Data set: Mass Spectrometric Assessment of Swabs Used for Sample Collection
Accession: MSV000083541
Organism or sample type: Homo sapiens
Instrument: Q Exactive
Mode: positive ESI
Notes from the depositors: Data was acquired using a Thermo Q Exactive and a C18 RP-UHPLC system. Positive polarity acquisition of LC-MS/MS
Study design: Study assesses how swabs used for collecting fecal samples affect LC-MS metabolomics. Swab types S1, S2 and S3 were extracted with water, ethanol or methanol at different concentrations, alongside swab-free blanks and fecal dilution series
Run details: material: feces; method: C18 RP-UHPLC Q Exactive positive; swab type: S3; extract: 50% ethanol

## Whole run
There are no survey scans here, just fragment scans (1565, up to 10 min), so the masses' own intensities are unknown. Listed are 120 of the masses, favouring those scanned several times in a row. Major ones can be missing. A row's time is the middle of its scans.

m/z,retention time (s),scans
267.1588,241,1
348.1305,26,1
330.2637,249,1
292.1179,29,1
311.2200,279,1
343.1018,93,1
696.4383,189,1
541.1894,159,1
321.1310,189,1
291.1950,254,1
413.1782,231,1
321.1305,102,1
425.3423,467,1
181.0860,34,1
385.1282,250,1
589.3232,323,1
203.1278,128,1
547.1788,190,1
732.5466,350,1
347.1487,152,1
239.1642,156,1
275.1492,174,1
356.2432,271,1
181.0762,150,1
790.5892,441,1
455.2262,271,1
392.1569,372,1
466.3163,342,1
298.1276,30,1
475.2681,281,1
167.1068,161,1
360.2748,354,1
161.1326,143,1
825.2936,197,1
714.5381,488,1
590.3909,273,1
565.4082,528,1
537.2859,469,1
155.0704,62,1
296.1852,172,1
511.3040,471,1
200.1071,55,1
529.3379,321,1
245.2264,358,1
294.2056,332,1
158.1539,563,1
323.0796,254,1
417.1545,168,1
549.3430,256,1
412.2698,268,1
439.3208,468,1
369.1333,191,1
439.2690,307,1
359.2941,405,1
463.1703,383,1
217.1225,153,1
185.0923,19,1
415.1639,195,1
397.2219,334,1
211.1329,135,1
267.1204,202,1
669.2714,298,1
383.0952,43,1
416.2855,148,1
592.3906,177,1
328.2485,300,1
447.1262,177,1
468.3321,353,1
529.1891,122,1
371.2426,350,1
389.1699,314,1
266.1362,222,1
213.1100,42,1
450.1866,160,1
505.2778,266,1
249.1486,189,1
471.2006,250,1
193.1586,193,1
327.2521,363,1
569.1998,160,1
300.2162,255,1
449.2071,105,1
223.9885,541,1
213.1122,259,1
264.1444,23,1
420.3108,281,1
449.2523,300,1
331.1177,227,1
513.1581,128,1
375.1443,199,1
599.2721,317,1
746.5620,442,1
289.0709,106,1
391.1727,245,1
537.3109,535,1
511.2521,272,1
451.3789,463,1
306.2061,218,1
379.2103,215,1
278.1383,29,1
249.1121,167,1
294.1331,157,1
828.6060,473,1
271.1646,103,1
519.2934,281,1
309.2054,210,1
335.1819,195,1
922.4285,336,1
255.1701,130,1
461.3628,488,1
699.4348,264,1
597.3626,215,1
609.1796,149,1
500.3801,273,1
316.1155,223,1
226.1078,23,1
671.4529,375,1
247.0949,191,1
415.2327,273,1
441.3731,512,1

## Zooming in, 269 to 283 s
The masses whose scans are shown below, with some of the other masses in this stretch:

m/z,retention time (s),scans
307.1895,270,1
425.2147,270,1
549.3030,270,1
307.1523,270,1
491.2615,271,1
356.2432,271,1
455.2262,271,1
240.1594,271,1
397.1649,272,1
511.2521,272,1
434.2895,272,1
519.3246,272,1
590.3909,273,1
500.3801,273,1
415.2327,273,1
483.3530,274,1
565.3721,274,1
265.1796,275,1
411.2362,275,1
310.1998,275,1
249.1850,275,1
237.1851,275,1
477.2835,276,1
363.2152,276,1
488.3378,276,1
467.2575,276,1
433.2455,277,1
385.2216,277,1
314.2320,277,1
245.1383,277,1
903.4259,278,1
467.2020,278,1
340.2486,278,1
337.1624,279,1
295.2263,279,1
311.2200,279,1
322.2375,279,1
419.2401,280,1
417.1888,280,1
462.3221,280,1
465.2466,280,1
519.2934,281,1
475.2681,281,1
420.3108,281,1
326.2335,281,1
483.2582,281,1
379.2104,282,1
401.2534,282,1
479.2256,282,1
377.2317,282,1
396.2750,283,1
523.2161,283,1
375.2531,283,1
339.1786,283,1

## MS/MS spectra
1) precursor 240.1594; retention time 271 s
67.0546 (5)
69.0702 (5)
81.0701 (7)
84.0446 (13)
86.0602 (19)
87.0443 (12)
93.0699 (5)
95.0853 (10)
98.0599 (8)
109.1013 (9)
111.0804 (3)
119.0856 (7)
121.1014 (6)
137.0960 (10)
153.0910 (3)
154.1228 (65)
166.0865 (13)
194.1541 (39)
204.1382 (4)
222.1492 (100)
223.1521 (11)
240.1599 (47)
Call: The ion is C13H22NO3+. (p = 1.00).
Assigned peaks:
m/z 240.1599 C13H22NO3+ (precursor)
m/z 222.1492 C13H20NO2+ loss of H2O
m/z 204.1382 C13H18NO+ loss of 2 H2O
m/z 194.1541 C12H20NO+ loss of CH2O2
m/z 166.0865 C9H12NO2+ loss of C4H10O
m/z 154.1228 C9H16NO+ loss of C4H6O2
m/z 137.0960 C9H13O+
m/z 121.1014 C9H13+
m/z 119.0856 C9H11+
m/z 109.1013 C8H13+
m/z 98.0599 C5H8NO+
m/z 95.0853 C7H11+
m/z 93.0699 C7H9+
m/z 87.0443 C4H7O2+
m/z 86.0602 C4H8NO+
m/z 84.0446 C4H6NO+
m/z 81.0701 C6H9+
m/z 69.0702 C5H9+
m/z 67.0546 C5H7+

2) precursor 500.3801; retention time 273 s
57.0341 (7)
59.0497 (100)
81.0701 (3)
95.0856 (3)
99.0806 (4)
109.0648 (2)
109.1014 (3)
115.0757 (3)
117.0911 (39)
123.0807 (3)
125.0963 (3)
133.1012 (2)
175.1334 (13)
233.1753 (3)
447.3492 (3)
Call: Likely PPG (8), CC(O)COC(C)COC(C)COC(C)COC(C)COC(C)COC(C)COC(C)CO (C24H50O9, [M+NH4]+). (p = 0.71).
Possible structures for C24H50O9 [M+NH4]+ (probability):
PPG (8), CC(O)COC(C)COC(C)COC(C)COC(C)COC(C)COC(C)COC(C)CO, p=0.71
CC(O)COC(C)COC(C)COC(C)COCC(C)OCC(C)OCC(C)OCC(C)O, p=0.06
not listed, p=0.23
Assigned peaks:
m/z 175.1334 C9H19O3+
m/z 117.0911 C6H13O2+
m/z 59.0497 C3H7O+
m/z 57.0341 C3H5O+

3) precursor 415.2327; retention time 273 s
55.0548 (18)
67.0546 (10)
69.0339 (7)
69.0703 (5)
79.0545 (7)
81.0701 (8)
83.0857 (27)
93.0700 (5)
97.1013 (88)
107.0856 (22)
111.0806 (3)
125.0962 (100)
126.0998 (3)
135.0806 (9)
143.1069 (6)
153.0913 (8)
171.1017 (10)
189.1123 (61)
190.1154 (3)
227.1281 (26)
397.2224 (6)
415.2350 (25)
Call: The ion is C21H35O8+. (p = 0.94).
Assigned peaks:
m/z 415.2350 C21H35O8+ (precursor)
m/z 397.2224 C21H33O7+ loss of H2O
m/z 227.1281 C12H19O4+
m/z 189.1123 C9H17O4+
m/z 171.1017 C9H15O3+
m/z 153.0913 C9H13O2+
m/z 143.1069 C8H15O2+
m/z 135.0806 C9H11O+
m/z 125.0962 C8H13O+
m/z 107.0856 C8H11+
m/z 97.1013 C7H13+
m/z 93.0700 C7H9+
m/z 83.0857 C6H11+
m/z 81.0701 C6H9+
m/z 79.0545 C6H7+
m/z 69.0703 C5H9+
m/z 69.0339 C4H5O+
m/z 67.0546 C5H7+
m/z 55.0548 C4H7+

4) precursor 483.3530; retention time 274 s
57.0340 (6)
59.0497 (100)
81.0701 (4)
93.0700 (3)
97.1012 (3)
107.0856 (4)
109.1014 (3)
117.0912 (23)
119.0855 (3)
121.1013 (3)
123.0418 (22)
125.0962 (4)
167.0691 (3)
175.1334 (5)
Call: Appears at about the same time as scan 2, and together they fit one molecule, C24H50O9, as [M+NH4]+ there and [M+H]+ here. Level 3: C24H50O9 | [M+H]+ | PPG (8) or isomer | CC(O)COC(C)COC(C)COC(C)COC(C)COC(C)COC(C)COC(C)CO.
Assigned peaks:
m/z 175.1334 C9H19O3+
m/z 117.0912 C6H13O2+
m/z 59.0497 C3H7O+
m/z 57.0340 C3H5O+

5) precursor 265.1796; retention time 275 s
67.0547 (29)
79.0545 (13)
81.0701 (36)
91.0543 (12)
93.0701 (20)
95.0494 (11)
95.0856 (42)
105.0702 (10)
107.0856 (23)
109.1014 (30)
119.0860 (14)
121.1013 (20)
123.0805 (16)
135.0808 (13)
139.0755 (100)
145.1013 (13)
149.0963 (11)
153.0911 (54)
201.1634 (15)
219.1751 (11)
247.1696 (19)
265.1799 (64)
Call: The ion is C16H25O3+. (p = 1.00).
Assigned peaks:
m/z 265.1799 C16H25O3+ (precursor)
m/z 247.1696 C16H23O2+ loss of H2O
m/z 219.1751 C15H23O+ loss of CH2O2
m/z 201.1634 C15H21+ loss of CH2O2 + H2O
m/z 153.0911 C9H13O2+
m/z 149.0963 C10H13O+
m/z 145.1013 C11H13+
m/z 139.0755 C8H11O2+
m/z 135.0808 C9H11O+
m/z 123.0805 C8H11O+
m/z 121.1013 C9H13+
m/z 119.0860 C9H11+
m/z 109.1014 C8H13+
m/z 107.0856 C8H11+
m/z 105.0702 C8H9+
m/z 95.0856 C7H11+
m/z 95.0494 C6H7O+
m/z 93.0701 C7H9+
m/z 91.0543 C7H7+
m/z 81.0701 C6H9+
m/z 79.0545 C6H7+
m/z 67.0547 C5H7+

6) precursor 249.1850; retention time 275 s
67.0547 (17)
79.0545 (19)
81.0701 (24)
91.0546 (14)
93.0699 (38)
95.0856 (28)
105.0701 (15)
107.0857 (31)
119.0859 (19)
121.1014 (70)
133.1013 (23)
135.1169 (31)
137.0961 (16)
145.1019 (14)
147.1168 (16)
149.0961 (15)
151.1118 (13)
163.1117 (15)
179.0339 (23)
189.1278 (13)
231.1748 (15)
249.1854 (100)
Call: The ion is C16H25O2+. (p = 1.00).
Assigned peaks:
m/z 249.1854 C16H25O2+ (precursor)
m/z 231.1748 C16H23O+ loss of H2O
m/z 189.1278 C13H17O+ loss of C3H8O
m/z 163.1117 C11H15O+ loss of C5H10O
m/z 151.1118 C10H15O+ loss of C6H10O
m/z 149.0961 C10H13O+
m/z 147.1168 C11H15+
m/z 145.1019 C11H13+
m/z 137.0961 C9H13O+
m/z 135.1169 C10H15+
m/z 133.1013 C10H13+
m/z 121.1014 C9H13+
m/z 119.0859 C9H11+
m/z 107.0857 C8H11+
m/z 105.0701 C8H9+
m/z 95.0856 C7H11+
m/z 93.0699 C7H9+
m/z 91.0546 C7H7+
m/z 81.0701 C6H9+
m/z 79.0545 C6H7+
m/z 67.0547 C5H7+

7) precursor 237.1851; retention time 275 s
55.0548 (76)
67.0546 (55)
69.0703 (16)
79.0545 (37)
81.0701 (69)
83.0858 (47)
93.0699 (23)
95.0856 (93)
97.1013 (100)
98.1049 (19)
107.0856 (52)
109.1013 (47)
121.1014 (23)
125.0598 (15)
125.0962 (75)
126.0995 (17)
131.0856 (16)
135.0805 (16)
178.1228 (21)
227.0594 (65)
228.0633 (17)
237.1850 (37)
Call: Ion C15H25O2+, likely [M+H]+ of C15H24O2; structure open. (p = 0.96).
Assigned peaks:
m/z 237.1850 C15H25O2+ (precursor)
m/z 135.0805 C9H11O+
m/z 125.0962 C8H13O+
m/z 125.0598 C7H9O2+
m/z 121.1014 C9H13+
m/z 109.1013 C8H13+
m/z 107.0856 C8H11+
m/z 97.1013 C7H13+
m/z 95.0856 C7H11+
m/z 93.0699 C7H9+
m/z 83.0858 C6H11+
m/z 81.0701 C6H9+
m/z 79.0545 C6H7+
m/z 69.0703 C5H9+
m/z 67.0546 C5H7+
m/z 55.0548 C4H7+

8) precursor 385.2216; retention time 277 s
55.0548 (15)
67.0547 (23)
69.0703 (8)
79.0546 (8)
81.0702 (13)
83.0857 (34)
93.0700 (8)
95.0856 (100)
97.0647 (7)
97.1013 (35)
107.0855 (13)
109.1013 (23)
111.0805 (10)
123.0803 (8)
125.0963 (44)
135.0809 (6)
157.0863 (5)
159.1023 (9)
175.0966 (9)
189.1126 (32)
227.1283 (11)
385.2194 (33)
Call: Ion formula probably C20H33O7+. A better scan would help confirm this. (p = 0.72).
Assigned peaks:
m/z 385.2194 C20H33O7+ (precursor)
m/z 227.1283 C12H19O4+
m/z 189.1126 C9H17O4+
m/z 175.0966 C8H15O4+
m/z 159.1023 C8H15O3+
m/z 157.0863 C8H13O3+
m/z 135.0809 C9H11O+
m/z 125.0963 C8H13O+
m/z 123.0803 C8H11O+
m/z 111.0805 C7H11O+
m/z 109.1013 C8H13+
m/z 107.0855 C8H11+
m/z 97.1013 C7H13+
m/z 97.0647 C6H9O+
m/z 95.0856 C7H11+
m/z 93.0700 C7H9+
m/z 83.0857 C6H11+
m/z 81.0702 C6H9+
m/z 79.0546 C6H7+
m/z 69.0703 C5H9+
m/z 67.0547 C5H7+
m/z 55.0548 C4H7+

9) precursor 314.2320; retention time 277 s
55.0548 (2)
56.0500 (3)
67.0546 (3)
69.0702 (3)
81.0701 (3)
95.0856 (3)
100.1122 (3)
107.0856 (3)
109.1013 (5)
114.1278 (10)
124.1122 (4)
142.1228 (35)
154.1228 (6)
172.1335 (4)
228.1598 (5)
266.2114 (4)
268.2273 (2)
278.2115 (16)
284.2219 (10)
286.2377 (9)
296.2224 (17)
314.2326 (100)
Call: The ion is C17H32NO4+. (p = 0.97).
Assigned peaks:
m/z 314.2326 C17H32NO4+ (precursor)
m/z 296.2224 C17H30NO3+ loss of H2O
m/z 286.2377 C16H32NO3+ loss of CO
m/z 284.2219 C16H30NO3+ loss of CH2O
m/z 278.2115 C17H28NO2+ loss of 2 H2O
m/z 268.2273 C16H30NO2+ loss of CH2O2
m/z 266.2114 C16H28NO2+ loss of CH4O2
m/z 228.1598 C12H22NO3+ loss of C5H10O
m/z 172.1335 C9H18NO2+
m/z 154.1228 C9H16NO+
m/z 142.1228 C8H16NO+
m/z 124.1122 C8H14N+
m/z 114.1278 C7H16N+
m/z 109.1013 C8H13+
m/z 107.0856 C8H11+
m/z 100.1122 C6H14N+
m/z 95.0856 C7H11+
m/z 81.0701 C6H9+
m/z 69.0702 C5H9+
m/z 67.0546 C5H7+
m/z 56.0500 C3H6N+
m/z 55.0548 C4H7+

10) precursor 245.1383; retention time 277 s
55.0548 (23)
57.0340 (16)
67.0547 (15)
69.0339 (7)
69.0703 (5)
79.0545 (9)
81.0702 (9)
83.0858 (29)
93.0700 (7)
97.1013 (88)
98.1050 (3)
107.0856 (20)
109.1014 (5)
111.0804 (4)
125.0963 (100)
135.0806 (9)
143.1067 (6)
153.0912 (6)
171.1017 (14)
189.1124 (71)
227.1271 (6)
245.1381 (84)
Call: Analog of Diethyl 2-methyl-3-oxosuccinate (CCOC(=O)C(=O)C(C)C(=O)OCC); mass difference +42.0470, +C3H6. Formula C12H20O5, [M+H]+. The formula is firmer than the structure.
Assigned peaks:
m/z 245.1381 C12H21O5+ (precursor)
m/z 189.1124 C9H17O4+ loss of C3H4O
m/z 171.1017 C9H15O3+ loss of C3H6O2
m/z 153.0912 C9H13O2+ loss of C3H8O3
m/z 135.0806 C9H11O+
m/z 125.0963 C8H13O+
m/z 111.0804 C7H11O+
m/z 109.1014 C8H13+
m/z 107.0856 C8H11+
m/z 97.1013 C7H13+
m/z 93.0700 C7H9+
m/z 83.0858 C6H11+
m/z 81.0702 C6H9+
m/z 79.0545 C6H7+
m/z 69.0703 C5H9+
m/z 69.0339 C4H5O+
m/z 67.0547 C5H7+
m/z 57.0340 C3H5O+
m/z 55.0548 C4H7+

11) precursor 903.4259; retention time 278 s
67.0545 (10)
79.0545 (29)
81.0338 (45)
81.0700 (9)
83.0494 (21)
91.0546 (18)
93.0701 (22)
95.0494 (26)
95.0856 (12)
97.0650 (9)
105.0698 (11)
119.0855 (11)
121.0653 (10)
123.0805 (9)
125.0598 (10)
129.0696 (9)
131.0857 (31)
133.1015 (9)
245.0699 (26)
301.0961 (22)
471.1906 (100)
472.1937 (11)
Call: Fragments with one fitting formula: 133.1015 C10H13+, 131.0857 C10H11+, 129.0696 C10H9+, 125.0598 C7H9O2+, 123.0805 C8H11O+, 121.0653 C8H9O+, 119.0855 C9H11+, 105.0698 C8H9+, 97.0650 C6H9O+, 95.0856 C7H11+, 95.0494 C6H7O+, 93.0701 C7H9+, 91.0546 C7H7+, 83.0494 C5H7O+, 81.0700 C6H9+, 81.0338 C5H5O+, 79.0545 C6H7+, 67.0545 C5H7+.

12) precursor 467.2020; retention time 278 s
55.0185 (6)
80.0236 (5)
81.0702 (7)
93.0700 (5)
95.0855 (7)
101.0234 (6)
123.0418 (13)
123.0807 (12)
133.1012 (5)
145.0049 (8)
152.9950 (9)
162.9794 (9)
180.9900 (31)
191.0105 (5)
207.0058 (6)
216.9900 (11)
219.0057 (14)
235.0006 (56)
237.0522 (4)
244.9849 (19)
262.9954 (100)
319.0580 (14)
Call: Fragments with one fitting formula: 123.0807 C8H11O+, 101.0234 C4H5O3+, 95.0855 C7H11+, 93.0700 C7H9+, 81.0702 C6H9+, 55.0185 C3H3O+.

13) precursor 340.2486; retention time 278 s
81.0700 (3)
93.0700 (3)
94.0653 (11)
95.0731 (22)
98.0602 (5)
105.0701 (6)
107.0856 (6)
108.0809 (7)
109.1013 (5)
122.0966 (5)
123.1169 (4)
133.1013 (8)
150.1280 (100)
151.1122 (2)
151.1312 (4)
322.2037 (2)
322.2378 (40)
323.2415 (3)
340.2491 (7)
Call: Ion C19H34NO4+, likely [M+H]+ of C19H33NO4; structure open. (p = 0.89).
Assigned peaks:
m/z 340.2491 C19H34NO4+ (precursor)
m/z 322.2378 C19H32NO3+ loss of H2O
m/z 150.1280 C10H16N+
m/z 133.1013 C10H13+
m/z 122.0966 C8H12N+
m/z 109.1013 C8H13+
m/z 108.0809 C7H10N+
m/z 107.0856 C8H11+
m/z 105.0701 C8H9+
m/z 98.0602 C5H8NO+
m/z 94.0653 C6H8N+

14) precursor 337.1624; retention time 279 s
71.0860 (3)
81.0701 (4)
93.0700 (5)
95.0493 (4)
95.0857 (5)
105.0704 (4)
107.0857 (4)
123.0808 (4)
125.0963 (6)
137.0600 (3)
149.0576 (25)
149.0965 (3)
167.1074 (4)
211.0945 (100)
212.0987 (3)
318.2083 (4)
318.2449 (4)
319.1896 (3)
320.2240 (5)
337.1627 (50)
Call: Ion C16H26NaO6+, likely [M+Na]+ of C16H26O6; structure open. (p = 0.84).
Assigned peaks:
m/z 337.1627 C16H26NaO6+ (precursor)
m/z 211.0945 C9H16NaO4+
m/z 149.0576 C7H10NaO2+
m/z 125.0963 C8H13O+
m/z 95.0857 C7H11+
m/z 93.0700 C7H9+
m/z 81.0701 C6H9+

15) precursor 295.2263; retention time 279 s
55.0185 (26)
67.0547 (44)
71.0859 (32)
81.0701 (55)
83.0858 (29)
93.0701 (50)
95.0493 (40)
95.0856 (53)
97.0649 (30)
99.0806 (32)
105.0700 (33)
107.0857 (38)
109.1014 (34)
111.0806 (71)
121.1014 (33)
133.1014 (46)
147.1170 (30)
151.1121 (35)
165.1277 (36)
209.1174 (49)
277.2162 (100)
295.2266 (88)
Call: The ion is C18H31O3+. (p = 1.00).
Assigned peaks:
m/z 295.2266 C18H31O3+ (precursor)
m/z 277.2162 C18H29O2+ loss of H2O
m/z 209.1174 C12H17O3+ loss of C6H14
m/z 165.1277 C11H17O+
m/z 151.1121 C10H15O+
m/z 147.1170 C11H15+
m/z 133.1014 C10H13+
m/z 121.1014 C9H13+
m/z 111.0806 C7H11O+
m/z 109.1014 C8H13+
m/z 107.0857 C8H11+
m/z 105.0700 C8H9+
m/z 99.0806 C6H11O+
m/z 97.0649 C6H9O+
m/z 95.0856 C7H11+
m/z 95.0493 C6H7O+
m/z 93.0701 C7H9+
m/z 83.0858 C6H11+
m/z 81.0701 C6H9+
m/z 71.0859 C5H11+
m/z 67.0547 C5H7+
m/z 55.0185 C3H3O+

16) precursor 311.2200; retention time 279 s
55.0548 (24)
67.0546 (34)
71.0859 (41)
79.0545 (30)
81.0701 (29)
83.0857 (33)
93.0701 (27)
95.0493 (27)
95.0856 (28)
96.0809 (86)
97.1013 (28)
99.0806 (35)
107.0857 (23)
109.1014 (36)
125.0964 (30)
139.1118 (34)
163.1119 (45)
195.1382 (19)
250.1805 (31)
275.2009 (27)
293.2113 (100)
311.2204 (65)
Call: The ion is C18H31O4+. (p = 1.00).
Assigned peaks:
m/z 311.2204 C18H31O4+ (precursor)
m/z 293.2113 C18H29O3+ loss of H2O
m/z 275.2009 C18H27O2+ loss of 2 H2O
m/z 195.1382 C12H19O2+
m/z 163.1119 C11H15O+
m/z 139.1118 C9H15O+
m/z 125.0964 C8H13O+
m/z 109.1014 C8H13+
m/z 107.0857 C8H11+
m/z 99.0806 C6H11O+
m/z 97.1013 C7H13+
m/z 95.0856 C7H11+
m/z 95.0493 C6H7O+
m/z 93.0701 C7H9+
m/z 83.0857 C6H11+
m/z 81.0701 C6H9+
m/z 79.0545 C6H7+
m/z 71.0859 C5H11+
m/z 67.0546 C5H7+
m/z 55.0548 C4H7+

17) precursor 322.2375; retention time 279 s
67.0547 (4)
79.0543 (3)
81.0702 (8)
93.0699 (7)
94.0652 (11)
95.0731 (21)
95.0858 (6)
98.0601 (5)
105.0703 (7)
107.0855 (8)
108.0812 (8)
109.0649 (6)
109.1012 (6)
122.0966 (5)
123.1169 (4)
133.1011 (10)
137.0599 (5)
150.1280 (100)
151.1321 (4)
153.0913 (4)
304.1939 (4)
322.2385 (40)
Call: Elutes with scan 13, and together they fit one molecule, C19H33NO4, as [M+H]+ there and [M+H-H2O]+ here. So this ion is probably C19H32NO3+.
Assigned peaks:
m/z 322.2385 C19H32NO3+ (precursor)
m/z 153.0913 C9H13O2+
m/z 150.1280 C10H16N+
m/z 137.0599 C8H9O2+
m/z 133.1011 C10H13+
m/z 122.0966 C8H12N+
m/z 109.1012 C8H13+
m/z 109.0649 C7H9O+
m/z 108.0812 C7H10N+
m/z 107.0855 C8H11+
m/z 105.0703 C8H9+
m/z 98.0601 C5H8NO+
m/z 95.0858 C7H11+
m/z 94.0652 C6H8N+
m/z 93.0699 C7H9+
m/z 81.0702 C6H9+

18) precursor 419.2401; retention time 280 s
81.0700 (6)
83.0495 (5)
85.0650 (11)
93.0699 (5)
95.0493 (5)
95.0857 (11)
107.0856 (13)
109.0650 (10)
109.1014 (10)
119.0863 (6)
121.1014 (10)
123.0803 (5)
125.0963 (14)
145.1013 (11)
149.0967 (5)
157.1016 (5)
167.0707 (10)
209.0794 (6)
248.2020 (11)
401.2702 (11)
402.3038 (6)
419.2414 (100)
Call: Ion C22H36NaO6+, likely [M+Na]+ of C22H36O6; structure open. A better scan would help confirm this. (p = 0.73).
Assigned peaks:
m/z 419.2414 C22H36NaO6+ (precursor)
m/z 209.0794 C9H14NaO4+
m/z 167.0707 C9H11O3+
m/z 157.1016 C12H13+
m/z 149.0967 C10H13O+
m/z 145.1013 C11H13+
m/z 125.0963 C8H13O+
m/z 123.0803 C8H11O+
m/z 121.1014 C9H13+
m/z 119.0863 C9H11+
m/z 109.1014 C8H13+
m/z 109.0650 C7H9O+
m/z 107.0856 C8H11+
m/z 95.0857 C7H11+
m/z 95.0493 C6H7O+
m/z 93.0699 C7H9+
m/z 85.0650 C5H9O+
m/z 83.0495 C5H7O+
m/z 81.0700 C6H9+

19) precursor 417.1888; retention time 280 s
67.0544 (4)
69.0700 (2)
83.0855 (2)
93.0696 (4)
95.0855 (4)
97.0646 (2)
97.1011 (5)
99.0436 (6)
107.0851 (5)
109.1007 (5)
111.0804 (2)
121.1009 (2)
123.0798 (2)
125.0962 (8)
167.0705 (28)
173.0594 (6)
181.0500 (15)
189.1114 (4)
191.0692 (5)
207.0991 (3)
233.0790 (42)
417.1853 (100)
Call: Tentative formulas, best first: C21H30NaO7+, score 0.19. Fragments with one fitting formula: 125.0962 C8H13O+, 121.1009 C9H13+, 109.1007 C8H13+, 107.0851 C8H11+, 97.1011 C7H13+, 95.0855 C7H11+, 93.0696 C7H9+, 69.0700 C5H9+, 67.0544 C5H7+.

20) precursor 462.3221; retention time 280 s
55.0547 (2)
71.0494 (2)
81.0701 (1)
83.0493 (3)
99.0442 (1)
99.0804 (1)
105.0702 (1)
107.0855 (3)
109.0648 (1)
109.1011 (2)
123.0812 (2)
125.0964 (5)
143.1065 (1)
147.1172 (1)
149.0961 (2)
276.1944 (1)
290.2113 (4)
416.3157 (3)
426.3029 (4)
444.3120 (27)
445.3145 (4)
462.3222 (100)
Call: Level 4: C27H44NO5+.
Assigned peaks:
m/z 462.3222 C27H44NO5+ (precursor)
m/z 444.3120 C27H42NO4+ loss of H2O
m/z 426.3029 C27H40NO3+ loss of 2 H2O
m/z 416.3157 C26H42NO3+ loss of CH2O2
m/z 290.2113 C18H28NO2+
m/z 149.0961 C10H13O+
m/z 125.0964 C8H13O+
m/z 123.0812 C8H11O+
m/z 109.1011 C8H13+
m/z 109.0648 C7H9O+
m/z 107.0855 C8H11+
m/z 105.0702 C8H9+
m/z 99.0804 C6H11O+
m/z 99.0442 C5H7O2+
m/z 83.0493 C5H7O+
m/z 81.0701 C6H9+
m/z 71.0494 C4H7O+
m/z 55.0547 C4H7+

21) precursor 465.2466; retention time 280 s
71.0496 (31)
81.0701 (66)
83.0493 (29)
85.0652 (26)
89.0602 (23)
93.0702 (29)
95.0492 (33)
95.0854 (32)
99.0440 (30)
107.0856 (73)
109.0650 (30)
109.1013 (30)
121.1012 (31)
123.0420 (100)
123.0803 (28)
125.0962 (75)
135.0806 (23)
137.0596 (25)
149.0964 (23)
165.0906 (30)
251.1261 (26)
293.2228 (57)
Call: Tentative formulas, best first: C23H38NaO8+, score 0.13. Fragments with one fitting formula: 149.0964 C10H13O+, 135.0806 C9H11O+, 125.0962 C8H13O+, 121.1012 C9H13+, 109.1013 C8H13+, 109.0650 C7H9O+, 107.0856 C8H11+, 99.0440 C5H7O2+, 95.0854 C7H11+, 95.0492 C6H7O+, 93.0702 C7H9+, 89.0602 C4H9O2+, 85.0652 C5H9O+, 83.0493 C5H7O+, 81.0701 C6H9+, 71.0496 C4H7O+.

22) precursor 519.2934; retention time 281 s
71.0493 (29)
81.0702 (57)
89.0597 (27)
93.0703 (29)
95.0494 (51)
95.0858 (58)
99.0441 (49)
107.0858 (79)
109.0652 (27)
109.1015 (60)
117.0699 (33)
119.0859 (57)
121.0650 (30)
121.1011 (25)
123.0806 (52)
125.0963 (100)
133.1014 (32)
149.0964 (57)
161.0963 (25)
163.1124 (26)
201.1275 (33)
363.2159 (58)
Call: Ion C27H44NaO8+, likely [M+Na]+ of C27H44O8; structure open. A better scan would help confirm this. (p = 0.72).
Possible structures for C27H44O8 [M+Na]+ (probability):
muristerone a, CC(C)CCC(O)C(C)(O)C1CCC2(O)C3=CC(=O)C4(O)CC(O)C(O)CC4(C)C3C(O)CC12C, p=0.05
CC(C)(O)CCC(O)C(C)(O)C1CCC2(O)C3=CC(=O)C4(O)CC(O)C(O)CC4(C)C3CCC12C, p=0.05
Turkesterone, CC(C)(O)CCC(O)C(C)(O)C1CCC2(O)C3=CC(=O)C4CC(O)C(O)CC4(C)C3C(O)CC12C, p=0.04
not listed, p=0.86
Assigned peaks:
m/z 201.1275 C14H17O+
m/z 163.1124 C11H15O+
m/z 161.0963 C11H13O+
m/z 149.0964 C10H13O+
m/z 133.1014 C10H13+
m/z 125.0963 C8H13O+
m/z 123.0806 C8H11O+
m/z 121.1011 C9H13+
m/z 121.0650 C8H9O+
m/z 119.0859 C9H11+
m/z 117.0699 C9H9+
m/z 109.1015 C8H13+
m/z 109.0652 C7H9O+
m/z 107.0858 C8H11+
m/z 99.0441 C5H7O2+
m/z 95.0858 C7H11+
m/z 95.0494 C6H7O+
m/z 93.0703 C7H9+
m/z 81.0702 C6H9+
m/z 71.0493 C4H7O+

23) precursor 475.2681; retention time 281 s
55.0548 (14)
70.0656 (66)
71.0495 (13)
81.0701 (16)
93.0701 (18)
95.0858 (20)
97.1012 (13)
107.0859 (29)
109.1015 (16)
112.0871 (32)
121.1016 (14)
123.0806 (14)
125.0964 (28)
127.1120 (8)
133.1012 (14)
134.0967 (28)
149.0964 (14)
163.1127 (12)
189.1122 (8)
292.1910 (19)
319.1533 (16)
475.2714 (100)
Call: Fragments with one fitting formula: 163.1127 C11H15O+, 149.0964 C10H13O+, 134.0967 C9H12N+, 133.1012 C10H13+, 127.1120 C8H15O+, 125.0964 C8H13O+, 123.0806 C8H11O+, 121.1016 C9H13+, 112.0871 C5H10N3+, 109.1015 C8H13+, 107.0859 C8H11+, 97.1012 C7H13+, 95.0858 C7H11+, 93.0701 C7H9+, 81.0701 C6H9+, 71.0495 C4H7O+, 70.0656 C4H8N+, 55.0548 C4H7+.

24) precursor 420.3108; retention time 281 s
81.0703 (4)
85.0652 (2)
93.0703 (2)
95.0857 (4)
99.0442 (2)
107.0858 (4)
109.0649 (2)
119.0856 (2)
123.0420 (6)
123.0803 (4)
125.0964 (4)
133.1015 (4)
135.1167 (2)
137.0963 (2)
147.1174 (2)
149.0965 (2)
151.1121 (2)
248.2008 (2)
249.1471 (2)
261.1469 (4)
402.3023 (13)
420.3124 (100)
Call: The ion is C25H42NO4+. (p = 0.99).
Assigned peaks:
m/z 420.3124 C25H42NO4+ (precursor)
m/z 402.3023 C25H40NO3+ loss of H2O
m/z 248.2008 C16H26NO+
m/z 151.1121 C10H15O+
m/z 149.0965 C10H13O+
m/z 147.1174 C11H15+
m/z 137.0963 C9H13O+
m/z 135.1167 C10H15+
m/z 133.1015 C10H13+
m/z 125.0964 C8H13O+
m/z 123.0803 C8H11O+
m/z 119.0856 C9H11+
m/z 109.0649 C7H9O+
m/z 107.0858 C8H11+
m/z 99.0442 C5H7O2+
m/z 95.0857 C7H11+
m/z 93.0703 C7H9+
m/z 85.0652 C5H9O+
m/z 81.0703 C6H9+

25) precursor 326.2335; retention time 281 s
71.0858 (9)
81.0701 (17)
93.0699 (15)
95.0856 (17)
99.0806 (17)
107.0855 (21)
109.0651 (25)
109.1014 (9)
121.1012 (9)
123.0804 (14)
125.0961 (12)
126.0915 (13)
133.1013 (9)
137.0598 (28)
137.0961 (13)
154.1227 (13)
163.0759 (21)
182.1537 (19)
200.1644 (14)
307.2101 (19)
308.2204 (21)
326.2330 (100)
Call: The ion is C18H32NO4+. (p = 0.92).
Assigned peaks:
m/z 326.2330 C18H32NO4+ (precursor)
m/z 200.1644 C11H22NO2+
m/z 182.1537 C11H20NO+
m/z 163.0759 C10H11O2+
m/z 154.1227 C9H16NO+
m/z 137.0961 C9H13O+
m/z 137.0598 C8H9O2+
m/z 133.1013 C10H13+
m/z 126.0915 C7H12NO+
m/z 125.0961 C8H13O+
m/z 123.0804 C8H11O+
m/z 121.1012 C9H13+
m/z 109.1014 C8H13+
m/z 109.0651 C7H9O+
m/z 107.0855 C8H11+
m/z 99.0806 C6H11O+
m/z 95.0856 C7H11+
m/z 93.0699 C7H9+
m/z 81.0701 C6H9+
m/z 71.0858 C5H11+

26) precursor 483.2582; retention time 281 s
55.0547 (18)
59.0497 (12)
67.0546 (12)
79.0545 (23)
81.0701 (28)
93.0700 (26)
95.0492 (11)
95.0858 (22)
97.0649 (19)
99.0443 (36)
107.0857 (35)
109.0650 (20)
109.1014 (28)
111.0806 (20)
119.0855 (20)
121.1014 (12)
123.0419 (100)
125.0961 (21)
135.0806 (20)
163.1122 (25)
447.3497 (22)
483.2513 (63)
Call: Fragments with one fitting formula: 163.1122 C11H15O+, 135.0806 C9H11O+, 121.1014 C9H13+, 119.0855 C9H11+, 111.0806 C7H11O+, 109.1014 C8H13+, 109.0650 C7H9O+, 107.0857 C8H11+, 99.0443 C5H7O2+, 97.0649 C6H9O+, 95.0858 C7H11+, 95.0492 C6H7O+, 93.0700 C7H9+, 81.0701 C6H9+, 79.0545 C6H7+, 67.0546 C5H7+, 59.0497 C3H7O+, 55.0547 C4H7+.

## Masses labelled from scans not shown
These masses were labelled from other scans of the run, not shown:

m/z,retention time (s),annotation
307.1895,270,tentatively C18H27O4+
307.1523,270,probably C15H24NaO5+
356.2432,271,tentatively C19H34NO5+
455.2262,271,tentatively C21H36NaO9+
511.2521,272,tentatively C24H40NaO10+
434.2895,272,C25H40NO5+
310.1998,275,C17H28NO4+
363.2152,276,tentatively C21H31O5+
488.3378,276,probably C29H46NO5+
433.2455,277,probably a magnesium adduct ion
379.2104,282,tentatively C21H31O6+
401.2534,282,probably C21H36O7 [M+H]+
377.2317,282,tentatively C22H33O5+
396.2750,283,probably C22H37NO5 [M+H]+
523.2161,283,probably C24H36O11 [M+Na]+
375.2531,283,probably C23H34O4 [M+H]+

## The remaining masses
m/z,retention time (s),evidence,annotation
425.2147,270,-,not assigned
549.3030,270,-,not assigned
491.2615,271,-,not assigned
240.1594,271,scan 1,C13H22NO3+
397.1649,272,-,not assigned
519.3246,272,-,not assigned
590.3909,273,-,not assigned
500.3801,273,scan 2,"likely PPG (8), C24H50O9 [M+NH4]+, usually a lab contaminant"
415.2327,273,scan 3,C21H35O8+
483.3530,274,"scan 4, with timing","probably [M+H]+ of the molecule that gives 500.3801 (likely PPG (8)), usually a lab contaminant"
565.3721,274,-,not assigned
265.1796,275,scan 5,C16H25O3+
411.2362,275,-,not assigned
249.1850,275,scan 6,C16H25O2+
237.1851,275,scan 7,probably C15H24O2 [M+H]+
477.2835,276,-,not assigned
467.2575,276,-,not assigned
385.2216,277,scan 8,tentatively C20H33O7+
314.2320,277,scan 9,C17H32NO4+
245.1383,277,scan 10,probably C12H20O5 [M+H]+
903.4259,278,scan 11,not assigned
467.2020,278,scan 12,not assigned
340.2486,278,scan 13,probably C19H33NO4 [M+H]+
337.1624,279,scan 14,probably C16H26O6 [M+Na]+
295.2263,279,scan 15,C18H31O3+
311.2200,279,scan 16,C18H31O4+
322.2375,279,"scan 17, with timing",probably [M+H-H2O]+ of the molecule that gives 340.2486 (C19H33NO4)
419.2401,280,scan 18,probably C22H36O6 [M+Na]+
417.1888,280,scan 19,not assigned
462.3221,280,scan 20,C27H44NO5+
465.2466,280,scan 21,not assigned
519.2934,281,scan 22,probably C27H44O8 [M+Na]+
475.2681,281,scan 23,not assigned
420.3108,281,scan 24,C25H42NO4+
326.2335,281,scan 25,C18H32NO4+
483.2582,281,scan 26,not assigned
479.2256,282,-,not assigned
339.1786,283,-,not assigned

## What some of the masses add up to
- At 273 s, 2 masses probably come from one molecule, likely PPG (8) (C24H50O9), usually a lab contaminant: 500.3801 [M+NH4]+ and 483.3530 [M+H]+.
- At 278 s, 2 masses probably come from one molecule, C19H33NO4: 340.2486 [M+H]+ and 322.2375 [M+H-H2O]+.